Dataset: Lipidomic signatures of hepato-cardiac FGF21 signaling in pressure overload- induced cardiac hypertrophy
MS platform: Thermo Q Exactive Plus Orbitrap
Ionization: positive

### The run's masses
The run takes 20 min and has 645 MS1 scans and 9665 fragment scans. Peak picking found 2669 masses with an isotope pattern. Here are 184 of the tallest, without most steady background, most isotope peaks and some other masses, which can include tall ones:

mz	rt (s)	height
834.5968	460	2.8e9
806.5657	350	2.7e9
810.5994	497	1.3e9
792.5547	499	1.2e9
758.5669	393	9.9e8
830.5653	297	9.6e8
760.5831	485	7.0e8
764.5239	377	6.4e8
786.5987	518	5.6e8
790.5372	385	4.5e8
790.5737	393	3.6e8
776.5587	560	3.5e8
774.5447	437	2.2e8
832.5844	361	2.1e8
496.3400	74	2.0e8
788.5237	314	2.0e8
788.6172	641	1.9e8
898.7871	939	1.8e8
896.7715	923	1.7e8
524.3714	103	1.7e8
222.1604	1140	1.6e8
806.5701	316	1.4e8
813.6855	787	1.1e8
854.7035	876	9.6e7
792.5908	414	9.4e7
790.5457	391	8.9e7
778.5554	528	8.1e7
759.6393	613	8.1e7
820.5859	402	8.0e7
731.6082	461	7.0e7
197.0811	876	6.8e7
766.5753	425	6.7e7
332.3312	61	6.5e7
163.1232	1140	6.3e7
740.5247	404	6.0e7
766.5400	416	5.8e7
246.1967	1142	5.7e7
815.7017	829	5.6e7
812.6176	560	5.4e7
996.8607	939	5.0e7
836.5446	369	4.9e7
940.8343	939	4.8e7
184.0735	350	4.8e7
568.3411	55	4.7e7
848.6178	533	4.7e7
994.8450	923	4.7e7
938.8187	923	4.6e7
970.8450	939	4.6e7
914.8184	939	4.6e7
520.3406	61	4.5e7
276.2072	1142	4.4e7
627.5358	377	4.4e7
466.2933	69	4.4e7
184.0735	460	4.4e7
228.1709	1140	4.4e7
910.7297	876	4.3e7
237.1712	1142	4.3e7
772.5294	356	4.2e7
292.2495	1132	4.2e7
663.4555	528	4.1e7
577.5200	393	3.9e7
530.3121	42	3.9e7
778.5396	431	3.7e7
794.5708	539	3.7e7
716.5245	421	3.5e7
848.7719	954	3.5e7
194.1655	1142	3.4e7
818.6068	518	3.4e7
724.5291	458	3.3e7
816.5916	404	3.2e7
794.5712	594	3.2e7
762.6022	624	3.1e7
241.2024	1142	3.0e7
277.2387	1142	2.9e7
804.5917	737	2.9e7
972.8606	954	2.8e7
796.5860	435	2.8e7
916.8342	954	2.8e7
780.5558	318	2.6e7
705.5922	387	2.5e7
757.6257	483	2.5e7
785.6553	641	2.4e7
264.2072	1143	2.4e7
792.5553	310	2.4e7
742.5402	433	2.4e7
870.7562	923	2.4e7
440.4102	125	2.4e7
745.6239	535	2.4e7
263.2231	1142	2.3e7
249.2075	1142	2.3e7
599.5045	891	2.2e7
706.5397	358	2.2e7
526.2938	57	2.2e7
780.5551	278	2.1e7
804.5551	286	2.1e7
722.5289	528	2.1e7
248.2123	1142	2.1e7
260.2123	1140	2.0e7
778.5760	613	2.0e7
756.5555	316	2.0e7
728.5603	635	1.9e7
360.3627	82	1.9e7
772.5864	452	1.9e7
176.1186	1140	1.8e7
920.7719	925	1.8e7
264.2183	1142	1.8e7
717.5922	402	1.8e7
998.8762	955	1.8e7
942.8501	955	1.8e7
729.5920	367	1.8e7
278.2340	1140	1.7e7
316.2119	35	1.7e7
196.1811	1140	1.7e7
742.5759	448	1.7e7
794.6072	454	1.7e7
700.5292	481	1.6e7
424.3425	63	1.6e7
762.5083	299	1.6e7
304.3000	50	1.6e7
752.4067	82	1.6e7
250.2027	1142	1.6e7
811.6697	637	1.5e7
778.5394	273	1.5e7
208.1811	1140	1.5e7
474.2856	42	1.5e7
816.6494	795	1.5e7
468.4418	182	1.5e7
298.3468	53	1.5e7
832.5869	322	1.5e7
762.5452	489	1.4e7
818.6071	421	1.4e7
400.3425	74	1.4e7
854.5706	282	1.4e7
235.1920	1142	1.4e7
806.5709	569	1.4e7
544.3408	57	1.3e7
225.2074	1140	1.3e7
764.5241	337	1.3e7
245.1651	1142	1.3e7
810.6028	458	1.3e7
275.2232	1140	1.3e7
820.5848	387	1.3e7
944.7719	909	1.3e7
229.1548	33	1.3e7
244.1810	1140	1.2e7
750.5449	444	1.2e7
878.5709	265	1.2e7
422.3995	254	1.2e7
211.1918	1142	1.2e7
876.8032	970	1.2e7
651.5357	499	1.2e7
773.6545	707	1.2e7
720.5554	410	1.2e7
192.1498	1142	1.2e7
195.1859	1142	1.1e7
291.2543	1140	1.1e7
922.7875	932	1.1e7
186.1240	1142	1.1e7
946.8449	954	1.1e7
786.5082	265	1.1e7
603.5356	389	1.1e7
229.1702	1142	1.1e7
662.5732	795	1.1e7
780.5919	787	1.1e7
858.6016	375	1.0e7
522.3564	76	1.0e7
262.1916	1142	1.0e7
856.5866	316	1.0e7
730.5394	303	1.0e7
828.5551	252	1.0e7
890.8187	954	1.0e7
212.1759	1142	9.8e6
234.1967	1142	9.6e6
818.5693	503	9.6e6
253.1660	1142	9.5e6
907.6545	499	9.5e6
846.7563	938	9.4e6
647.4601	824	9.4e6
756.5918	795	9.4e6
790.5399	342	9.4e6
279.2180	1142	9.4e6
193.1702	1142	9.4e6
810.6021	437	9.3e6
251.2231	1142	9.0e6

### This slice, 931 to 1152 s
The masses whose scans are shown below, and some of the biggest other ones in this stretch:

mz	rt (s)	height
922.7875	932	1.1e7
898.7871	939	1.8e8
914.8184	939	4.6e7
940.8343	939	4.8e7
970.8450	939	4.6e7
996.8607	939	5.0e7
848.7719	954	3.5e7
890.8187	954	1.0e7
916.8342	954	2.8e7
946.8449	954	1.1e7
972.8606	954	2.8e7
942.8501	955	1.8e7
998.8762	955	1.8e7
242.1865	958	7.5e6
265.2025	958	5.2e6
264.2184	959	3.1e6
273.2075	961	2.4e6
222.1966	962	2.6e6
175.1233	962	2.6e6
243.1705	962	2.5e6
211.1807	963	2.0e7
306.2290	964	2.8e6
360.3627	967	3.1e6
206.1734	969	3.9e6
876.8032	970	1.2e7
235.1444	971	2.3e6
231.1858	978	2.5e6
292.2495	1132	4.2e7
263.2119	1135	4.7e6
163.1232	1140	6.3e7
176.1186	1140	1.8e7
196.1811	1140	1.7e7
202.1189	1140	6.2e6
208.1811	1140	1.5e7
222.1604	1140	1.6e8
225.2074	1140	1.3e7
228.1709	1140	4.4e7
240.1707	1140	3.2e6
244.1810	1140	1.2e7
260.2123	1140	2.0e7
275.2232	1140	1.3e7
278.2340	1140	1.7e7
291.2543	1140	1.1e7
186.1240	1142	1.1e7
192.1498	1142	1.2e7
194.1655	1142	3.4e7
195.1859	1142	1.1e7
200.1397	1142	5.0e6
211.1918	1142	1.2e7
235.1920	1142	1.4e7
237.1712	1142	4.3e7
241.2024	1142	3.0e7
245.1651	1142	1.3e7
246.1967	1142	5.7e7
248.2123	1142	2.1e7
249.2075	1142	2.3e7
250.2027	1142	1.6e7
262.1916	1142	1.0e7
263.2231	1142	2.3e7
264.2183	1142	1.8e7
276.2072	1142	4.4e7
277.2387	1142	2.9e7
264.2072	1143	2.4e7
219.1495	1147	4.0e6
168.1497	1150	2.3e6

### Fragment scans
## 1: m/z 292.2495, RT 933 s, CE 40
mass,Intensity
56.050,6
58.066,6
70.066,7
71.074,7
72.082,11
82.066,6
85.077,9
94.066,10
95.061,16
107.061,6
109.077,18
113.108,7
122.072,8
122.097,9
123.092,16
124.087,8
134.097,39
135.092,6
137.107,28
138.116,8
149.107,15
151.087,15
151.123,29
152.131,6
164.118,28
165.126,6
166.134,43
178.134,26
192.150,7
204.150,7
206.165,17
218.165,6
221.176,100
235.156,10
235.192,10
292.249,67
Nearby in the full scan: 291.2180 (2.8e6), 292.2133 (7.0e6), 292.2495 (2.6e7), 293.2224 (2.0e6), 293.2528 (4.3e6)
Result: Low-mass fragments fit 166.134 C9H16N3+, 164.118 C9H14N3+, 151.123 C9H15N2+, 149.107 C9H13N2+, 137.107 C8H13N2+, 124.087 C6H10N3+, 123.092 C7H11N2+, 122.072 C6H8N3+, 113.108 C6H13N2+, 109.077 C6H9N2+, 107.061 C6H7N2+, 95.061 C5H7N2+, 85.077 C4H9N2+, 82.066 C5H8N+, 72.082 C4H10N+, 70.066 C4H8N+, 58.066 C3H8N+, 56.050 C3H6N+.

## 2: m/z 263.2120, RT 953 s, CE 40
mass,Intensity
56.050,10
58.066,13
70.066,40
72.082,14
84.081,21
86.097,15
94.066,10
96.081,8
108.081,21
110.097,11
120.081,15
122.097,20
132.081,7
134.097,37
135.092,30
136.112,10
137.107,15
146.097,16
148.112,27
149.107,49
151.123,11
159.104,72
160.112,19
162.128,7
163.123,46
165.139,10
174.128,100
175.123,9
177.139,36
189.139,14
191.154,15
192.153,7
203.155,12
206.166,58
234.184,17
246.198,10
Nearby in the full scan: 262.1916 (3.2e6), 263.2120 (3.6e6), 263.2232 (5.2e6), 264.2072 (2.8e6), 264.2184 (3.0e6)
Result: Low-mass fragments fit 174.128 C12H16N+, 165.139 C10H17N2+, 162.128 C11H16N+, 160.112 C11H14N+, 151.123 C9H15N2+, 149.107 C9H13N2+, 146.097 C10H12N+, 137.107 C8H13N2+, 132.081 C9H10N+, 110.097 C7H12N+, 108.081 C7H10N+, 96.081 C6H10N+, 94.066 C6H8N+, 86.097 C5H12N+, 84.081 C5H10N+, 72.082 C4H10N+, 70.066 C4H8N+, 58.066 C3H8N+, 56.050 C3H6N+. Commonly read as 84.081 (lysine or pipecolate immonium), 70.066 (proline immonium), though other structures fit. The spectrum may be mixed.

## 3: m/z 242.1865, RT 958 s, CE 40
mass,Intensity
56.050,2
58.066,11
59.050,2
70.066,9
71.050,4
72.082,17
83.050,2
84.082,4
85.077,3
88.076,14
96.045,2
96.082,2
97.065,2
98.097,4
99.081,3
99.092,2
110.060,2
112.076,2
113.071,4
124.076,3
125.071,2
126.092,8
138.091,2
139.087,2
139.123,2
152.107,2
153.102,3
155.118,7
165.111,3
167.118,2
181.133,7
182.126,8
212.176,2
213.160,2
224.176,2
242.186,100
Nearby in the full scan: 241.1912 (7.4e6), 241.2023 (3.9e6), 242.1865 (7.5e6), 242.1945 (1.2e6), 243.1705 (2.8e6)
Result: Tentative composition C12H24N3O2+. The call may need more than this one scan.
Peak assignments:
- 56.050 = C3H6N+
- 58.066 = C3H8N+
- 59.050 = C3H7O+
- 70.066 = C4H8N+
- 71.050 = C4H7O+
- 72.082 = C4H10N+
- 83.050 = C5H7O+
- 84.082 = C5H10N+
- 85.077 = C4H9N2+
- 88.076 = C4H10NO+
- 96.045 = C5H6NO+
- 96.082 = C6H10N+
- 97.065 = C6H9O+
- 98.097 = C6H12N+
- 99.081 = C6H11O+
- 99.092 = C5H11N2+
- 110.060 = C6H8NO+
- 112.076 = C6H10NO+
- 113.071 = C5H9N2O+
- 124.076 = C7H10NO+
- 125.071 = C6H9N2O+
- 126.092 = C7H12NO+
- 138.091 = C8H12NO+
- 139.087 = C7H11N2O+
- 139.123 = C8H15N2+
- 152.107 = C9H14NO+
- 155.118 = C8H15N2O+
- 167.118 = C9H15N2O+
- 242.186 = C12H24N3O2+ (precursor)

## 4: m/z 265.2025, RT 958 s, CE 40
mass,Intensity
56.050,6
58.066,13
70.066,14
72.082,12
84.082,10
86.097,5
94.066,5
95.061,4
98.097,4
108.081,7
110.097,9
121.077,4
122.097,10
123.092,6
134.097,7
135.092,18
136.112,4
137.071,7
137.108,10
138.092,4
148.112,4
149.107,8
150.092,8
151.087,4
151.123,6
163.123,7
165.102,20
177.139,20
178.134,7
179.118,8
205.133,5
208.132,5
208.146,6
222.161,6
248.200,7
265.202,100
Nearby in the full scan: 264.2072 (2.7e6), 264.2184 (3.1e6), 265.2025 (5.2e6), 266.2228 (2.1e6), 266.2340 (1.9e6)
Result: Low-mass fragments fit 151.123 C9H15N2+, 137.108 C8H13N2+, 136.112 C9H14N+, 123.092 C7H11N2+, 121.077 C7H9N2+, 110.097 C7H12N+, 108.081 C7H10N+, 98.097 C6H12N+, 95.061 C5H7N2+, 94.066 C6H8N+, 86.097 C5H12N+, 84.082 C5H10N+, 72.082 C4H10N+, 70.066 C4H8N+, 58.066 C3H8N+, 56.050 C3H6N+. Commonly read as 86.097 (leucine or isoleucine immonium), 84.082 (lysine or pipecolate immonium), 70.066 (proline immonium), though other structures fit. Ranked ion formulas (unconfirmed): C14H25N4O+ 0.47. The spectrum may be mixed.

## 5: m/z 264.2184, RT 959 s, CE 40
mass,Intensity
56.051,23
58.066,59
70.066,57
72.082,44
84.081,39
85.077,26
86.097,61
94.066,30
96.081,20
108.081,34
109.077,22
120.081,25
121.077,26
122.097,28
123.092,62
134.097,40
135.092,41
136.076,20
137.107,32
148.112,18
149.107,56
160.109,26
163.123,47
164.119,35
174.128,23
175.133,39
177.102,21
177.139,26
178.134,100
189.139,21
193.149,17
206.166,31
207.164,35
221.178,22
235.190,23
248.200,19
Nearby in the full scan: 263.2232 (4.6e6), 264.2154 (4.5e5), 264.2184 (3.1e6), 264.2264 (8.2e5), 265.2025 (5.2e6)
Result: Low-mass fragments fit 164.119 C9H14N3+, 123.092 C7H11N2+, 121.077 C7H9N2+, 109.077 C6H9N2+, 86.097 C5H12N+, 85.077 C4H9N2+, 72.082 C4H10N+, 58.066 C3H8N+, 56.051 C3H6N+. Commonly read as 86.097 (leucine or isoleucine immonium), though other structures fit. The spectrum may be mixed.

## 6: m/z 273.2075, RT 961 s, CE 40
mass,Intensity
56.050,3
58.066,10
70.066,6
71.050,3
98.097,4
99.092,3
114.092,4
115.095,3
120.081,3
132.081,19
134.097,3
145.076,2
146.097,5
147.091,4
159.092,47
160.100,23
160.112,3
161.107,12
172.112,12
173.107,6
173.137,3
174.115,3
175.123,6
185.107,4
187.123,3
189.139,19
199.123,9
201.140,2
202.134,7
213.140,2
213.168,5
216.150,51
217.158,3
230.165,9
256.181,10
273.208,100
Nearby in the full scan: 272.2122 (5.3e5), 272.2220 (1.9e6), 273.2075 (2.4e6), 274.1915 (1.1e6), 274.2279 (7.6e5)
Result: Low-mass fragments fit 146.097 C10H12N+, 132.081 C9H10N+, 99.092 C5H11N2+, 98.097 C6H12N+, 71.050 C4H7O+, 70.066 C4H8N+, 58.066 C3H8N+, 56.050 C3H6N+.

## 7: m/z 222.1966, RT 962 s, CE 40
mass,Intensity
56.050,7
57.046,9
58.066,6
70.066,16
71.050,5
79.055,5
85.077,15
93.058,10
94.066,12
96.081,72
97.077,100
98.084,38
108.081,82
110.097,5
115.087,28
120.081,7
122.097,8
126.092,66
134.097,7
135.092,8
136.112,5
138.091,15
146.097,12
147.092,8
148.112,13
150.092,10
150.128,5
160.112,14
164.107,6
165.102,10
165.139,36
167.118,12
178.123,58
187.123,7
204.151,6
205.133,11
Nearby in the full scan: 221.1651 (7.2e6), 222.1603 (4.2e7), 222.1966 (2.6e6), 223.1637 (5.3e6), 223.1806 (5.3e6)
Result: Tentative composition C13H24N3+. The call may need more than this one scan. The spectrum may be mixed.
Peak assignments:
- 56.050 = C3H6N+
- 57.046 = C2H5N2+
- 58.066 = C3H8N+
- 70.066 = C4H8N+
- 79.055 = C6H7+
- 85.077 = C4H9N2+
- 93.058 = C6H7N+•
- 94.066 = C6H8N+
- 96.081 = C6H10N+
- 97.077 = C5H9N2+
- 108.081 = C7H10N+
- 110.097 = C7H12N+
- 136.112 = C9H14N+
- 150.128 = C10H16N+
- 165.139 = C10H17N2+

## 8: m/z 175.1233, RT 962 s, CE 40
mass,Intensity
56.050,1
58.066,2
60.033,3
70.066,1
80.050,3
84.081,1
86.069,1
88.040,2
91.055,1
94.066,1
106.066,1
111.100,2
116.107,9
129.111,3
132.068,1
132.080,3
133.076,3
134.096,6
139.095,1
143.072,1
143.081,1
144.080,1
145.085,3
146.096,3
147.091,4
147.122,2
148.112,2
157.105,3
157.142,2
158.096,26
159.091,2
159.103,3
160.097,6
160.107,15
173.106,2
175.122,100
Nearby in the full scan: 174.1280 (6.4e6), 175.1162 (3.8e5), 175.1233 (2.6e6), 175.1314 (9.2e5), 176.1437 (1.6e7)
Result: Mass differences fit NH3 to 158.096, C3H6 to 133.076. Low-mass fragments fit 133.076 C8H9N2+, 106.066 C7H8N+, 94.066 C6H8N+, 80.050 C5H6N+, 58.066 C3H8N+.

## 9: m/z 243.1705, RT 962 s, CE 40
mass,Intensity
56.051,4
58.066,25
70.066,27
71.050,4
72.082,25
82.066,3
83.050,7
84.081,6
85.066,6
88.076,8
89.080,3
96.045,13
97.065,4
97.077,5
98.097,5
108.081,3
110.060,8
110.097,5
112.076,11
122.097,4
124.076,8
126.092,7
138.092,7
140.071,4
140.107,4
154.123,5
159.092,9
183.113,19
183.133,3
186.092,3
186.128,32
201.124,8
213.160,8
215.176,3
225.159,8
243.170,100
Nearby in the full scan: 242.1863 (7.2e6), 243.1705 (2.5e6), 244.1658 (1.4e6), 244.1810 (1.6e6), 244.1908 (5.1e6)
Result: Tentative composition C12H23N2O3+. The call may need more than this one scan. The spectrum may be mixed.
Peak assignments:
- 56.051 = C3H6N+
- 58.066 = C3H8N+
- 70.066 = C4H8N+
- 71.050 = C4H7O+
- 72.082 = C4H10N+
- 82.066 = C5H8N+
- 83.050 = C5H7O+
- 84.081 = C5H10N+
- 85.066 = C5H9O+
- 88.076 = C4H10NO+
- 96.045 = C5H6NO+
- 97.065 = C6H9O+
- 97.077 = C5H9N2+
- 98.097 = C6H12N+
- 108.081 = C7H10N+
- 110.060 = C6H8NO+
- 110.097 = C7H12N+
- 112.076 = C6H10NO+
- 124.076 = C7H10NO+
- 126.092 = C7H12NO+
- 138.092 = C8H12NO+
- 140.071 = C7H10NO2+
- 154.123 = C9H16NO+
- 159.092 = C10H11N2+
- 183.113 = C9H15N2O2+
- 201.124 = C9H17N2O3+
- 213.160 = C11H21N2O2+
- 215.176 = C11H23N2O2+
- 243.170 = C12H23N2O3+ (precursor)

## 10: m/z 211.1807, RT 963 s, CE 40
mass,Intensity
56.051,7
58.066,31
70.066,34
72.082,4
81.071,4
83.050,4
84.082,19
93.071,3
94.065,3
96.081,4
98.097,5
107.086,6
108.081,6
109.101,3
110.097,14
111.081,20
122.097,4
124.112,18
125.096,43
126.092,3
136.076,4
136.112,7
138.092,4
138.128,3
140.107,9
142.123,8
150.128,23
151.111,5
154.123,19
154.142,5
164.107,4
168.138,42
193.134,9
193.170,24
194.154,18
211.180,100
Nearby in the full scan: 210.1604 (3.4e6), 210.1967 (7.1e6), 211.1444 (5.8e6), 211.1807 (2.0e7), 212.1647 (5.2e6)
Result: Mass differences fit NH3 to 194.154, H2O to 193.170. Low-mass fragments fit 150.128 C10H16N+, 138.128 C9H16N+, 136.112 C9H14N+, 124.112 C8H14N+, 111.081 C7H11O+, 110.097 C7H12N+, 109.101 C8H13+, 108.081 C7H10N+, 107.086 C8H11+, 98.097 C6H12N+, 96.081 C6H10N+, 94.065 C6H8N+, 93.071 C7H9+, 84.082 C5H10N+, 83.050 C5H7O+, 81.071 C6H9+, 72.082 C4H10N+, 70.066 C4H8N+, 58.066 C3H8N+, 56.051 C3H6N+. Commonly read as 84.082 (lysine or pipecolate immonium), 70.066 (proline immonium), though other structures fit.

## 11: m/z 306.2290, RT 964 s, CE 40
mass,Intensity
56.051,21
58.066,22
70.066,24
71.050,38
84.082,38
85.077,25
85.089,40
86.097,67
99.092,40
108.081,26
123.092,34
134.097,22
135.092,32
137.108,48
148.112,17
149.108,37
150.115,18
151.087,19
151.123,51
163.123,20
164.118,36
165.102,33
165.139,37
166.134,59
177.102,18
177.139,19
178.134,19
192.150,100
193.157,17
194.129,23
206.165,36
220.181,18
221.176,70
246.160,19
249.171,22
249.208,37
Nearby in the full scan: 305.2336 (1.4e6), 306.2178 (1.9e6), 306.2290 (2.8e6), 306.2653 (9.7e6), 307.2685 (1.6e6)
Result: Low-mass fragments fit 166.134 C9H16N3+, 165.139 C10H17N2+, 164.118 C9H14N3+, 163.123 C10H15N2+, 151.123 C9H15N2+, 149.108 C9H13N2+, 137.108 C8H13N2+, 123.092 C7H11N2+, 99.092 C5H11N2+, 86.097 C5H12N+, 85.077 C4H9N2+, 84.082 C5H10N+, 71.050 C4H7O+, 70.066 C4H8N+, 58.066 C3H8N+, 56.051 C3H6N+. Commonly read as 86.097 (leucine or isoleucine immonium), 84.082 (lysine or pipecolate immonium), 70.066 (proline immonium), though other structures fit. The spectrum may be mixed.

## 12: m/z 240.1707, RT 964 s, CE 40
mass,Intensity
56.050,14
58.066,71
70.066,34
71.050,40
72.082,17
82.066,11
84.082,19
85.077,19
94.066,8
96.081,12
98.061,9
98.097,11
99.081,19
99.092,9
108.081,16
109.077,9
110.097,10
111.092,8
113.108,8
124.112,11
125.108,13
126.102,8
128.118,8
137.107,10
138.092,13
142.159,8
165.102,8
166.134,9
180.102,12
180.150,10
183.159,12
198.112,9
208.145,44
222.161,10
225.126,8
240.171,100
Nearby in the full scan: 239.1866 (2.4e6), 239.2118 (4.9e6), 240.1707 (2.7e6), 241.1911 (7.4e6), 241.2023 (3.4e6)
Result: Tentative composition C12H22N3O2+. Another ion of the same compound would help confirm this. The spectrum may be mixed.
Peak assignments:
- 56.050 = C3H6N+
- 58.066 = C3H8N+
- 70.066 = C4H8N+
- 71.050 = C4H7O+
- 72.082 = C4H10N+
- 82.066 = C5H8N+
- 84.082 = C5H10N+
- 85.077 = C4H9N2+
- 94.066 = C6H8N+
- 96.081 = C6H10N+
- 98.061 = C5H8NO+
- 98.097 = C6H12N+
- 99.081 = C6H11O+
- 99.092 = C5H11N2+
- 108.081 = C7H10N+
- 109.077 = C6H9N2+
- 110.097 = C7H12N+
- 111.092 = C6H11N2+
- 113.108 = C6H13N2+
- 124.112 = C8H14N+
- 125.108 = C7H13N2+
- 128.118 = C6H14N3+
- 137.107 = C8H13N2+
- 138.092 = C8H12NO+
- 142.159 = C9H20N+
- 180.150 = C10H18N3+
- 222.161 = C12H20N3O+
- 240.171 = C12H22N3O2+ (precursor)

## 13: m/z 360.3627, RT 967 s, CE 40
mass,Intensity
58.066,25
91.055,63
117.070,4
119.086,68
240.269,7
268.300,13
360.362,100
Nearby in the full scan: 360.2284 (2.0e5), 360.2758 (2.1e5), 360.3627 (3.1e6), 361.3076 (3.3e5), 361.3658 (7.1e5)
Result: Ranked ion formulas (unconfirmed): C25H46N+ 0.88. If C25H46N+: fragments: 119.086 C9H11+, 117.070 C9H9+, 91.055 C7H7+, 58.066 C3H8N+.

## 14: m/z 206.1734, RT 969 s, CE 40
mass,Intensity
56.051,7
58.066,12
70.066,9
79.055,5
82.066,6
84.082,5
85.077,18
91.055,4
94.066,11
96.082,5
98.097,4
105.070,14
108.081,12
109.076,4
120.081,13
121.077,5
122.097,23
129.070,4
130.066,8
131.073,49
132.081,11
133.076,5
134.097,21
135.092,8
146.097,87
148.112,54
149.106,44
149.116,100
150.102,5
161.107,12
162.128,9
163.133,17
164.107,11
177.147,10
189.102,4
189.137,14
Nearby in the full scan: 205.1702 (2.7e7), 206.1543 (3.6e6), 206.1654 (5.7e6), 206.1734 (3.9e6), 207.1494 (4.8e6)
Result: No confident match or formula. The spectrum may be mixed.

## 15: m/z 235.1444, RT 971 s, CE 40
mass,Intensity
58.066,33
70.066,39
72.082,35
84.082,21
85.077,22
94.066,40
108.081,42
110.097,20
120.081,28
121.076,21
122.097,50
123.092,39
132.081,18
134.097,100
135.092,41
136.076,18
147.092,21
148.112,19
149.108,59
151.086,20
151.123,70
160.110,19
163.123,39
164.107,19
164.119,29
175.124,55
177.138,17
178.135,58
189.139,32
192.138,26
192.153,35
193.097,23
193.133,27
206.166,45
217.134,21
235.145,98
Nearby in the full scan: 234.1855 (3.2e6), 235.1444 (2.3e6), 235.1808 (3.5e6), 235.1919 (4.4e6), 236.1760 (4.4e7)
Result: Tentative composition C13H19N2O2+. The call may need more than this one scan. The spectrum may be mixed.
Peak assignments:
- 58.066 = C3H8N+
- 70.066 = C4H8N+
- 72.082 = C4H10N+
- 84.082 = C5H10N+
- 85.077 = C4H9N2+
- 94.066 = C6H8N+
- 108.081 = C7H10N+
- 110.097 = C7H12N+
- 121.076 = C7H9N2+
- 123.092 = C7H11N2+
- 132.081 = C9H10N+
- 136.076 = C8H10NO+
- 147.092 = C9H11N2+
- 149.108 = C9H13N2+
- 151.123 = C9H15N2+
- 164.107 = C10H14NO+
- 175.124 = C11H15N2+
- 189.139 = C12H17N2+
- 192.138 = C12H18NO+
- 217.134 = C13H17N2O+
- 235.145 = C13H19N2O2+ (precursor)

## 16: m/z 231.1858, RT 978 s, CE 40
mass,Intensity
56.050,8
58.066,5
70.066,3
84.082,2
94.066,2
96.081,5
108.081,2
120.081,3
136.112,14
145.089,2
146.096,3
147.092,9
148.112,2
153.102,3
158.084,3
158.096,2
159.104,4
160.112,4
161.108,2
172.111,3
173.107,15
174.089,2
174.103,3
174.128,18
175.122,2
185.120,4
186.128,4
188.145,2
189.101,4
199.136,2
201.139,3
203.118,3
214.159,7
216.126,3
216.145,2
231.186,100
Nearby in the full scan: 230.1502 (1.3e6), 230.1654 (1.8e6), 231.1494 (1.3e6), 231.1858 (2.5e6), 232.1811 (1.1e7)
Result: Mass differences fit NH3 to 214.159, C2H7N to 186.128. Low-mass fragments fit 161.108 C10H13N2+, 136.112 C9H14N+, 108.081 C7H10N+, 96.081 C6H10N+, 94.066 C6H8N+, 84.082 C5H10N+, 70.066 C4H8N+, 58.066 C3H8N+, 56.050 C3H6N+. Commonly read as 70.066 (proline immonium), though other structures fit.

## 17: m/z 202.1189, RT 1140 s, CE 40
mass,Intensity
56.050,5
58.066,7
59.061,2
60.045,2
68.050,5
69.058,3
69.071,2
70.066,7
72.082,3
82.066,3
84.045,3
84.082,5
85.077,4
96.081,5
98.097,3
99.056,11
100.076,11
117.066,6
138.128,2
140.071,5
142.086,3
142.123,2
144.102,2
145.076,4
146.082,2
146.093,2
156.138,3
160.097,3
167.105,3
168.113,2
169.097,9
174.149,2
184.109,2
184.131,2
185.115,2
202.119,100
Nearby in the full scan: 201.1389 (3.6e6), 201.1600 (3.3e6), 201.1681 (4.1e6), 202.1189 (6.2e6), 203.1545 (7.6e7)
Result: Tentative composition C8H16N3O3+.
Peak assignments:
- 56.050 = C3H6N+
- 58.066 = C3H8N+
- 59.061 = C2H7N2+
- 60.045 = C2H6NO+
- 68.050 = C4H6N+
- 69.071 = C5H9+
- 70.066 = C4H8N+
- 72.082 = C4H10N+
- 82.066 = C5H8N+
- 84.045 = C4H6NO+
- 84.082 = C5H10N+
- 85.077 = C4H9N2+
- 96.081 = C6H10N+
- 98.097 = C6H12N+
- 99.056 = C4H7N2O+
- 100.076 = C5H10NO+
- 117.066 = C4H9N2O2+
- 140.071 = C7H10NO2+
- 142.086 = C7H12NO2+
- 144.102 = C7H14NO2+
- 146.093 = C5H12N3O2+
- 160.097 = C7H14NO3+
- 184.109 = C8H14N3O2+
- 202.119 = C8H16N3O3+ (precursor)

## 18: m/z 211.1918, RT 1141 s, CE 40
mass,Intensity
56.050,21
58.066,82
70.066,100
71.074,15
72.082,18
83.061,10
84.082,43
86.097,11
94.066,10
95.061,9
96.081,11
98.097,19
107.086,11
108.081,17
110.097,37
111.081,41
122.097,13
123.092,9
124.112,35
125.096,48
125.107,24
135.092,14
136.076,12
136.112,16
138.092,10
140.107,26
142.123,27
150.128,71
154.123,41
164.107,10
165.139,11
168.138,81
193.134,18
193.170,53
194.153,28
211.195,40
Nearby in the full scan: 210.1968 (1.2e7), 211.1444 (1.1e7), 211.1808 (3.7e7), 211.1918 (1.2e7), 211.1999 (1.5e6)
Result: The ion is C11H23N4+. Another ion of the same compound would help confirm this.
Peak assignments:
- 56.050 = C3H6N+
- 58.066 = C3H8N+
- 70.066 = C4H8N+
- 72.082 = C4H10N+
- 83.061 = C4H7N2+
- 84.082 = C5H10N+
- 86.097 = C5H12N+
- 94.066 = C6H8N+
- 95.061 = C5H7N2+
- 96.081 = C6H10N+
- 98.097 = C6H12N+
- 107.086 = C8H11+
- 108.081 = C7H10N+
- 110.097 = C7H12N+
- 123.092 = C7H11N2+
- 124.112 = C8H14N+
- 125.107 = C7H13N2+
- 136.112 = C9H14N+
- 150.128 = C10H16N+
- 165.139 = C10H17N2+
- 211.195 = C11H23N4+ (precursor)

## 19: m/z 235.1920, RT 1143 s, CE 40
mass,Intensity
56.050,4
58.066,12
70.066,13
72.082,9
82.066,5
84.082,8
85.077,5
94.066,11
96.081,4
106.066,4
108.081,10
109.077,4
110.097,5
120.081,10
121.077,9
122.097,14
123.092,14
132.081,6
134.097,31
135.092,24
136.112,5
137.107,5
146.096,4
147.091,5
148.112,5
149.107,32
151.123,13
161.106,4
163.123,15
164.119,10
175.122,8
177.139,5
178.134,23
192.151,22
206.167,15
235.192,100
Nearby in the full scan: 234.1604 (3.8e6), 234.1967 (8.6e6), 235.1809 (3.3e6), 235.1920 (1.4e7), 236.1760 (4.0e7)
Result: The ion is C13H23N4+. Another ion of the same compound would help confirm this.
Peak assignments:
- 56.050 = C3H6N+
- 58.066 = C3H8N+
- 70.066 = C4H8N+
- 72.082 = C4H10N+
- 82.066 = C5H8N+
- 84.082 = C5H10N+
- 85.077 = C4H9N2+
- 94.066 = C6H8N+
- 96.081 = C6H10N+
- 106.066 = C7H8N+
- 108.081 = C7H10N+
- 109.077 = C6H9N2+
- 110.097 = C7H12N+
- 121.077 = C7H9N2+
- 123.092 = C7H11N2+
- 132.081 = C9H10N+
- 136.112 = C9H14N+
- 137.107 = C8H13N2+
- 146.096 = C10H12N+
- 148.112 = C10H14N+
- 149.107 = C9H13N2+
- 151.123 = C9H15N2+
- 163.123 = C10H15N2+
- 164.119 = C9H14N3+
- 177.139 = C11H17N2+
- 178.134 = C10H16N3+
- 192.151 = C11H18N3+
- 206.167 = C12H20N3+
- 235.192 = C13H23N4+ (precursor)

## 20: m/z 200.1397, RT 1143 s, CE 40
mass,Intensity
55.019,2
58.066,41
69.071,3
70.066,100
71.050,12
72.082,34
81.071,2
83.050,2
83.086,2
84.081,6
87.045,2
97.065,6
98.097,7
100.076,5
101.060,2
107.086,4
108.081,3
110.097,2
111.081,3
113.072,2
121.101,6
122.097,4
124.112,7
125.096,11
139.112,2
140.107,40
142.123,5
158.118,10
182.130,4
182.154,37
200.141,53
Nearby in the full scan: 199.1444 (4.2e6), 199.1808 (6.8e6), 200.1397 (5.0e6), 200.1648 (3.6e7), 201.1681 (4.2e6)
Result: The ion is C9H18N3O2+.
Peak assignments:
- 58.066 = C3H8N+
- 70.066 = C4H8N+
- 71.050 = C4H7O+
- 72.082 = C4H10N+
- 84.081 = C5H10N+
- 97.065 = C6H9O+
- 98.097 = C6H12N+
- 100.076 = C5H10NO+
- 107.086 = C8H11+
- 124.112 = C8H14N+
- 125.096 = C8H13O+
- 140.107 = C8H14NO+
- 142.123 = C8H16NO+
- 158.118 = C8H16NO2+
- 182.130 = C9H16N3O+
- 200.141 = C9H18N3O2+ (precursor)

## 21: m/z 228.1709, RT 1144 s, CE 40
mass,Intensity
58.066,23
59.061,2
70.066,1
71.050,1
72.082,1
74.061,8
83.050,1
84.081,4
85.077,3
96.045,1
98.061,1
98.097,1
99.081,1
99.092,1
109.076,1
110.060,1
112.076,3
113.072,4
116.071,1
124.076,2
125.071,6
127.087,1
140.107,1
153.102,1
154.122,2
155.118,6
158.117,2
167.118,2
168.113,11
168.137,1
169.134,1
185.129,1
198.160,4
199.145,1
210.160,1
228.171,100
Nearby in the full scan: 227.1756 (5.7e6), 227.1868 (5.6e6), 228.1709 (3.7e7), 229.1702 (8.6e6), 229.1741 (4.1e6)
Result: The ion is C11H22N3O2+. Another ion of the same compound would help confirm this.
Peak assignments:
- 58.066 = C3H8N+
- 59.061 = C2H7N2+
- 70.066 = C4H8N+
- 71.050 = C4H7O+
- 74.061 = C3H8NO+
- 83.050 = C5H7O+
- 84.081 = C5H10N+
- 85.077 = C4H9N2+
- 96.045 = C5H6NO+
- 98.097 = C6H12N+
- 112.076 = C6H10NO+
- 113.072 = C5H9N2O+
- 124.076 = C7H10NO+
- 125.071 = C6H9N2O+
- 127.087 = C6H11N2O+
- 140.107 = C8H14NO+
- 155.118 = C8H15N2O+
- 167.118 = C9H15N2O+
- 169.134 = C9H17N2O+
- 185.129 = C9H17N2O2+
- 198.160 = C10H20N3O+
- 199.145 = C10H19N2O2+
- 228.171 = C11H22N3O2+ (precursor)

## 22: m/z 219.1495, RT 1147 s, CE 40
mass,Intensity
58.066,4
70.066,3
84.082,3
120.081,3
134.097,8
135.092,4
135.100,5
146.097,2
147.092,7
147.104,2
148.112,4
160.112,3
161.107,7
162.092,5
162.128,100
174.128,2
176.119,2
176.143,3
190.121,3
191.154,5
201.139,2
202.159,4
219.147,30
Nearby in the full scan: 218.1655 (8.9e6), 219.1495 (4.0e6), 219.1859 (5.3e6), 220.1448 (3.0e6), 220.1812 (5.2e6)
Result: The ion is C13H19N2O+. Another ion of the same compound would help confirm this.
Peak assignments:
- 58.066 = C3H8N+
- 147.092 = C9H11N2+
- 148.112 = C10H14N+
- 161.107 = C10H13N2+
- 162.092 = C10H12NO+
- 162.128 = C11H16N+

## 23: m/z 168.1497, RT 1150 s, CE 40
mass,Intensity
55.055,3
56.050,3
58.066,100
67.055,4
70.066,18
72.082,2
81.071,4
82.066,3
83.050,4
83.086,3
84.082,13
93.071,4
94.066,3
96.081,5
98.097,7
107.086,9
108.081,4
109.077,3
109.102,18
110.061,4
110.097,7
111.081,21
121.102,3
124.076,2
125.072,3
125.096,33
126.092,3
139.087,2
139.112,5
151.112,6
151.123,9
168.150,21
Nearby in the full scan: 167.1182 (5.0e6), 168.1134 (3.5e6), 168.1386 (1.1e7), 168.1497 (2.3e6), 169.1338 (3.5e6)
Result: The ion is C9H18N3+.
Peak assignments:
- 58.066 = C3H8N+
- 67.055 = C5H7+
- 70.066 = C4H8N+
- 81.071 = C6H9+
- 84.082 = C5H10N+
- 93.071 = C7H9+
- 96.081 = C6H10N+
- 98.097 = C6H12N+
- 107.086 = C8H11+
- 109.102 = C8H13+
- 110.097 = C7H12N+
- 151.123 = C9H15N2+
- 168.150 = C9H18N3+ (precursor)

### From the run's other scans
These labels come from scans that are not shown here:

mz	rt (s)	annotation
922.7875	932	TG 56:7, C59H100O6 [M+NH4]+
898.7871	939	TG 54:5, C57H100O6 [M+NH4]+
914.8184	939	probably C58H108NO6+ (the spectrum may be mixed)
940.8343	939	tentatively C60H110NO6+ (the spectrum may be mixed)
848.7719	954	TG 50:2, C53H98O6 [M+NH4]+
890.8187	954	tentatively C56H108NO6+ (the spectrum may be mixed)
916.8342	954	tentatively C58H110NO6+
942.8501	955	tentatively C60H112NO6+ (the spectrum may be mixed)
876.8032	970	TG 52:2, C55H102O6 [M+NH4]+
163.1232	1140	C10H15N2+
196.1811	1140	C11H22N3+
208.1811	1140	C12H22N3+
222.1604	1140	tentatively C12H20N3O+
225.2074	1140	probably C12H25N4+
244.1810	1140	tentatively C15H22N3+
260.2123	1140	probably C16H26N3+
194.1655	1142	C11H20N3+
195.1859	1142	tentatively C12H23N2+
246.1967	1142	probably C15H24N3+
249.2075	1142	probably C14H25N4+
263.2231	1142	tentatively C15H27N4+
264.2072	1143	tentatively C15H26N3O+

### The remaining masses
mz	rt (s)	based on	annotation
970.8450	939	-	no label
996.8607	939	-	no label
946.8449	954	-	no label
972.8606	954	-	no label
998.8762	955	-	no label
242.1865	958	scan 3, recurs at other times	tentatively C12H24N3O2+ (perhaps background, or a peak's tail)
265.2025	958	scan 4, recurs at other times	no label (perhaps background, or a peak's tail)
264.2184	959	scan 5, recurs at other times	no label (perhaps background, or a peak's tail)
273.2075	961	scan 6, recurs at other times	no label (perhaps background, or a peak's tail)
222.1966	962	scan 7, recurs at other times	tentatively C13H24N3+ (the spectrum may be mixed) (perhaps background, or a peak's tail)
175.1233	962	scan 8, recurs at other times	no label (perhaps background, or a peak's tail)
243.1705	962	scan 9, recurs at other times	tentatively C12H23N2O3+ (the spectrum may be mixed) (perhaps background, or a peak's tail)
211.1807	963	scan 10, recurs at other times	no label (perhaps background, or a peak's tail)
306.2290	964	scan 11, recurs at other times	no label (perhaps background, or a peak's tail)
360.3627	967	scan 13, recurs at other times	no label (perhaps background, or a peak's tail)
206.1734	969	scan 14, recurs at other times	no label (perhaps background, or a peak's tail)
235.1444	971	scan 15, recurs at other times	tentatively C13H19N2O2+ (the spectrum may be mixed) (perhaps background, or a peak's tail)
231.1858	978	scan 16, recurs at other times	no label (perhaps background, or a peak's tail)
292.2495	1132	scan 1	no label
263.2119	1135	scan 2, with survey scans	probably an isotope peak of 260.2123
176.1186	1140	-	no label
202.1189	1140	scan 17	tentatively C8H16N3O3+
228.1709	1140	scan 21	probably C11H22N3O2+
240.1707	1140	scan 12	tentatively C12H22N3O2+ (the spectrum may be mixed)
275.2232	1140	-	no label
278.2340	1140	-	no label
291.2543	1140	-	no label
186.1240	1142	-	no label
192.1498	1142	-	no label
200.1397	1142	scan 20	C9H18N3O2+
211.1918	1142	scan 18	probably C11H23N4+
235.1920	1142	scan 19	probably C13H23N4+
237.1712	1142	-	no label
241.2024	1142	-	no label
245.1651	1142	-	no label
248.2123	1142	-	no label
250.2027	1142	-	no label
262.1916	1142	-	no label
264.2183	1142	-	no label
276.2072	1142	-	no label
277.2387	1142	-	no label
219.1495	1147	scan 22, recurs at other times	probably C13H19N2O+ (perhaps background, or a peak's tail)
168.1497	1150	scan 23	C9H18N3+